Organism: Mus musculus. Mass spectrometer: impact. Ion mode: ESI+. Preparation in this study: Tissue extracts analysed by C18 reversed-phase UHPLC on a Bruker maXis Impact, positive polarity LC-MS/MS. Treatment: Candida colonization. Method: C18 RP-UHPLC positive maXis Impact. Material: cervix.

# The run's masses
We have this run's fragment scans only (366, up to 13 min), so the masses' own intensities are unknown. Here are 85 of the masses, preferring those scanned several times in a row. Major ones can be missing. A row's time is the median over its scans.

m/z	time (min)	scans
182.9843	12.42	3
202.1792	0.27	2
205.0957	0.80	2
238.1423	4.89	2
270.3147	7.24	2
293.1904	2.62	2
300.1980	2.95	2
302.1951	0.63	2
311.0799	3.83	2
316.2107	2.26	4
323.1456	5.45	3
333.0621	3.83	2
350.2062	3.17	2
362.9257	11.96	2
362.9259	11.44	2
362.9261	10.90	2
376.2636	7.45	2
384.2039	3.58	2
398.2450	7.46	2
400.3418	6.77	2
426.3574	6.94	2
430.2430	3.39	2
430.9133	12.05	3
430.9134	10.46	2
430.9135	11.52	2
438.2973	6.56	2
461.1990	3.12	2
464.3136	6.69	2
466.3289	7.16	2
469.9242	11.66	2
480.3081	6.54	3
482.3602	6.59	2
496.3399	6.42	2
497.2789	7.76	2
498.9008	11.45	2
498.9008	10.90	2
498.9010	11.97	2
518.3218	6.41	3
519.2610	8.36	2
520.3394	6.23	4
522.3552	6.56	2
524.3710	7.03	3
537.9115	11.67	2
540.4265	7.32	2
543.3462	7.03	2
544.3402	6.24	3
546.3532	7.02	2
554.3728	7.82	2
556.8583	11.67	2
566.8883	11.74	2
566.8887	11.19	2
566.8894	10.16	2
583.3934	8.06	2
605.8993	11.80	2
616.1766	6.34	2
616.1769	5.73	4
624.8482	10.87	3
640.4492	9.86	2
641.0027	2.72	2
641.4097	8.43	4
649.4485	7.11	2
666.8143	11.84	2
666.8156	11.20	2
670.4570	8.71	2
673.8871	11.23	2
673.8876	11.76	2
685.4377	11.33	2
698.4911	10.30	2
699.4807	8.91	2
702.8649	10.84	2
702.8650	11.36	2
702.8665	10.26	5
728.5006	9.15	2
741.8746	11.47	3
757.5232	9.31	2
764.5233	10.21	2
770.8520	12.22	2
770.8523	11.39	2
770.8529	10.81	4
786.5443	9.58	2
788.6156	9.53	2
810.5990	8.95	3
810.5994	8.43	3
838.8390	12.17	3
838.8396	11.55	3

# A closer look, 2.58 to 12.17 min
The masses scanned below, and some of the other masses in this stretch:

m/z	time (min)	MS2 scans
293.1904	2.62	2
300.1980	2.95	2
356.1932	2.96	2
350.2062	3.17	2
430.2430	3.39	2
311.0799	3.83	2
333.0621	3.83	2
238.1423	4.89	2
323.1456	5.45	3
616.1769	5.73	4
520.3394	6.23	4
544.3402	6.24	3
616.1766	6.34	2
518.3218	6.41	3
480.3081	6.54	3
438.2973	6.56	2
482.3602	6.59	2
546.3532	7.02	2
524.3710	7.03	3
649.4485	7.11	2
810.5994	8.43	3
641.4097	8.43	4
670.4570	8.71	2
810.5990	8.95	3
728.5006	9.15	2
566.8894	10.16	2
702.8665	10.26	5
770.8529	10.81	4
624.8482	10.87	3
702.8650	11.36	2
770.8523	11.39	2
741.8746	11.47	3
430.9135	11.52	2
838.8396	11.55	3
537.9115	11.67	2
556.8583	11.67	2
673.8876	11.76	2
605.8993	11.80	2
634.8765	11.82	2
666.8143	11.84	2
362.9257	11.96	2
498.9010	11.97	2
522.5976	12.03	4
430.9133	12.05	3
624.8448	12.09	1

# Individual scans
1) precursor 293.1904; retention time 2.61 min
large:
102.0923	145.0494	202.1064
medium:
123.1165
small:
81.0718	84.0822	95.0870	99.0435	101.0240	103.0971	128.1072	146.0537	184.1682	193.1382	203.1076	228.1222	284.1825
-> Small ions: 128.1072 C7H14NO+, 123.1165 C9H15+.

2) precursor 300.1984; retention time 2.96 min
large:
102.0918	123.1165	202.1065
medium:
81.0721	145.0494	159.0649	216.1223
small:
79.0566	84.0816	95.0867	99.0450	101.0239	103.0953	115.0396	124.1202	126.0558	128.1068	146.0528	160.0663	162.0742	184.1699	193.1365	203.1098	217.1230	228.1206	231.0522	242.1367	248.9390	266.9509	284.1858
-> Probably not a sample metabolite as such: magnesium adduct ion, MgC12H31NO4Na+. Estimated probability 0.56.

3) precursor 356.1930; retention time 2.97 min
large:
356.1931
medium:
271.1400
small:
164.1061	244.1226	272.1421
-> Best ion formula, uncertain: C18H27N3NaO3+. Another ion of the same compound would help confirm this. Estimated probability 0.78.

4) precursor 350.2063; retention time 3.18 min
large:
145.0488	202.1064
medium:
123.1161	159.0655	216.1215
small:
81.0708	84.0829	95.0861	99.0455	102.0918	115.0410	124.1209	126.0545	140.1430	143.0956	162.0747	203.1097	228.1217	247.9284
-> Ion C18H28N3O4+, likely [M+H]+ of C18H27N3O4; structure open. A better scan would help confirm this. Estimated probability 0.74.
Candidates for C18H27N3O4 [M+H]+, with the chance of each: Leu-Ala-Phe, CC(C)CC(N)C(=O)NC(C)C(=O)NC(Cc1ccccc1)C(=O)O 0.06; Phe-Ala-Ile, CCC(C)C(NC(=O)C(C)NC(=O)C(N)Cc1ccccc1)C(=O)O 0.06; Phe-Ile-Ala, CCC(C)C(NC(=O)C(N)Cc1ccccc1)C(=O)NC(C)C(=O)O 0.04; Ala-Phe-Leu, CC(C)CC(NC(=O)C(Cc1ccccc1)NC(=O)C(C)N)C(=O)O 0.04; Phe-Leu-Ala, CC(C)CC(NC(=O)C(N)Cc1ccccc1)C(=O)NC(C)C(=O)O 0.04; none of these 0.76

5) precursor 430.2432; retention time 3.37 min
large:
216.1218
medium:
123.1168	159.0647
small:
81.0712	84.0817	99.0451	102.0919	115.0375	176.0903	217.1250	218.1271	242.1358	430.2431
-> [M+H]+ of C21H35NO8, probably COC(=O)CCC(=O)OCCN1C(C)(C)CC(OC(=O)CCC(=O)OC)CC1(C)C. Estimated probability 0.78.
Candidates for C21H35NO8 [M+H]+, with the chance of each: COC(=O)CCC(=O)OCCN1C(C)(C)CC(OC(=O)CCC(=O)OC)CC1(C)C 0.78; none of these 0.22

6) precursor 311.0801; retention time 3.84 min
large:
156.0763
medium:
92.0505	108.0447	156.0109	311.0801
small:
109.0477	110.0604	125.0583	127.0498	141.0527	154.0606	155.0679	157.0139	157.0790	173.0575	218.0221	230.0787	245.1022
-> [M+H]+ of C12H14N4O4S, probably Sulfadimethoxine, COc1cc(NS(=O)(=O)c2ccc(N)cc2)nc(OC)n1. Estimated probability 0.79.
Candidates for C12H14N4O4S [M+H]+, with the chance of each: Sulfadimethoxine, COc1cc(NS(=O)(=O)c2ccc(N)cc2)nc(OC)n1 0.79; sulphamoprine, COc1cc(OC)nc(NS(=O)(=O)c2ccc(N)cc2)n1 0.09; Sulfadoxine, COc1ncnc(NS(=O)(=O)c2ccc(N)cc2)c1OC 0.05; none of these 0.07

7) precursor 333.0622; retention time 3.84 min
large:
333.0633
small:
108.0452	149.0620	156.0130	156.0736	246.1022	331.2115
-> Appears at about the same time as scan 6, and together they fit one molecule, C12H14N4O4S, as [M+H]+ there and [M+Na]+ here. The ion is then C12H14N4NaO4S+.

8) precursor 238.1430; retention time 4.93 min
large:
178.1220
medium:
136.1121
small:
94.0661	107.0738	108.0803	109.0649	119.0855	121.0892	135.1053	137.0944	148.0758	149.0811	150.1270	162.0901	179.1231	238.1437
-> Precursor loses C2H4O2 to 178.1220. Ion C13H20NO3+, likely [M+H]+ of C13H19NO3; structure open. Estimated probability 0.86.

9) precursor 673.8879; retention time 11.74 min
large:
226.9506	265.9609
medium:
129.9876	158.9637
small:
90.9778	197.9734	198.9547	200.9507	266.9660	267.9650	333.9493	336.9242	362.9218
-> Reads as inorganic or metal-containing ion. Estimated probability 0.80.

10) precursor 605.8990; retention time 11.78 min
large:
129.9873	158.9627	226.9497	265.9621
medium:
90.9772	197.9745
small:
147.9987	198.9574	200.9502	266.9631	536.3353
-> Reads as inorganic or metal-containing ion. Estimated probability 0.80.

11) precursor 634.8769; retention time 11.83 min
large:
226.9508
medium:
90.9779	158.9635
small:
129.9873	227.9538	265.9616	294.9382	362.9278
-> Reads as salt cluster ion. Estimated probability 0.80.

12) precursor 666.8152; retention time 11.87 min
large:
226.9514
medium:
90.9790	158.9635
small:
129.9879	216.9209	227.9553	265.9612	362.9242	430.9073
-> Reads as inorganic or metal-containing ion. Estimated probability 0.80.

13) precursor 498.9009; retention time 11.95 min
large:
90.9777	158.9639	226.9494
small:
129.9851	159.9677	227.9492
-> Reads as salt cluster ion. Estimated probability 0.96.

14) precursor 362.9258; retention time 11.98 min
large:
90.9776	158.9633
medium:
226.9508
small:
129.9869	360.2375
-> Reads as salt cluster ion. Estimated probability 0.80.

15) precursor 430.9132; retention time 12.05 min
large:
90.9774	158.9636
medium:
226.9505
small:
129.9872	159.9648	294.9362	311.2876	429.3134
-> Reads as salt cluster ion. Estimated probability 0.84.

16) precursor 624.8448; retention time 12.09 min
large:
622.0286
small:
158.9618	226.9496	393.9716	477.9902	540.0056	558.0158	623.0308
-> Reads as inorganic or metal-containing ion. A better scan would help confirm this. Estimated probability 0.78.

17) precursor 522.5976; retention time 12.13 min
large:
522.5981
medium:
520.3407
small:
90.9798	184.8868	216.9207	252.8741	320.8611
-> Best ion formula, uncertain: C36H76N+. A better scan would help confirm this.

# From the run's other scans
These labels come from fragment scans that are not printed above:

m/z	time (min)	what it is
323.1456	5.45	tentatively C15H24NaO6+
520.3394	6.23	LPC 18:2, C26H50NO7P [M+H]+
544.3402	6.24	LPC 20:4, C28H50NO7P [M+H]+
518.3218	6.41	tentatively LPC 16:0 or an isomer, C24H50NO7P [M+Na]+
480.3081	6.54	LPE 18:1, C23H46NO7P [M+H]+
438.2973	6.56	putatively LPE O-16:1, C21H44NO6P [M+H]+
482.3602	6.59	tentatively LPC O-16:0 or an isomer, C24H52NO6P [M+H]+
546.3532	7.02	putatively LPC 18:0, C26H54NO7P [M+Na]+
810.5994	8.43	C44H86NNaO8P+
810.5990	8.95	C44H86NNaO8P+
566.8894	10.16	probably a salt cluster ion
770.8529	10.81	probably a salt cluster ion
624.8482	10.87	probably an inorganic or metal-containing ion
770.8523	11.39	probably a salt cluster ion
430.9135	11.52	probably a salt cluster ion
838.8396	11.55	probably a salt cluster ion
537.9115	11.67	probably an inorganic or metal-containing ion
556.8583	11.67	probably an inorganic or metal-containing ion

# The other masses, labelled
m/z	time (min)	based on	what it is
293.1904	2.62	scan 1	unknown
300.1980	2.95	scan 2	probably a magnesium adduct ion
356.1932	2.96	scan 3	tentatively C18H27N3NaO3+
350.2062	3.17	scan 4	probably C18H27N3O4 [M+H]+
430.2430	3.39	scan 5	likely COC(=O)CCC(=O)OCCN1C(C)(C)CC(OC(=O)CCC(=O)OC)CC1(C)C, C21H35NO8 [M+H]+, usually a lab contaminant
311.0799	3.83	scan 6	likely Sulfadimethoxine, C12H14N4O4S [M+H]+, often an added standard
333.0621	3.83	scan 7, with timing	probably [M+Na]+ of the molecule that gives 311.0799 (likely Sulfadimethoxine), often an added standard
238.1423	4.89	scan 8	probably C13H19NO3 [M+H]+
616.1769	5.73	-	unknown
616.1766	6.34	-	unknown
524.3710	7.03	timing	probably [M+H]+ of the molecule that gives 546.3532 (putatively LPC 18:0)
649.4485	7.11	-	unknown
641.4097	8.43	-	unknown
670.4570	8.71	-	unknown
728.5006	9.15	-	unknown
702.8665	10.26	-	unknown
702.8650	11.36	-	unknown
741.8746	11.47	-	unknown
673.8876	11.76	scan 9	probably an inorganic or metal-containing ion
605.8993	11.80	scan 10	probably an inorganic or metal-containing ion
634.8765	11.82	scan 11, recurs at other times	probably a salt cluster ion (perhaps background, or a peak's tail)
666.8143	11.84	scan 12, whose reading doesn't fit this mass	unknown
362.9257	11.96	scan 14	probably a salt cluster ion
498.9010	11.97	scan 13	probably a salt cluster ion
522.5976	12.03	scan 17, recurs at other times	tentatively C36H76N+ (perhaps background, or a peak's tail)
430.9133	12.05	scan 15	probably a salt cluster ion
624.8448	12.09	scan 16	probably an inorganic or metal-containing ion

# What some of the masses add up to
- At 3.83 min, 2 masses probably come from one molecule, likely Sulfadimethoxine (C12H14N4O4S), often an added standard: 311.0799 [M+H]+ and 333.0621 [M+Na]+.
- At 7.02 min, 2 masses probably come from one molecule, putatively LPC 18:0 (C26H54NO7P): 546.3532 [M+Na]+ and 524.3710 [M+H]+.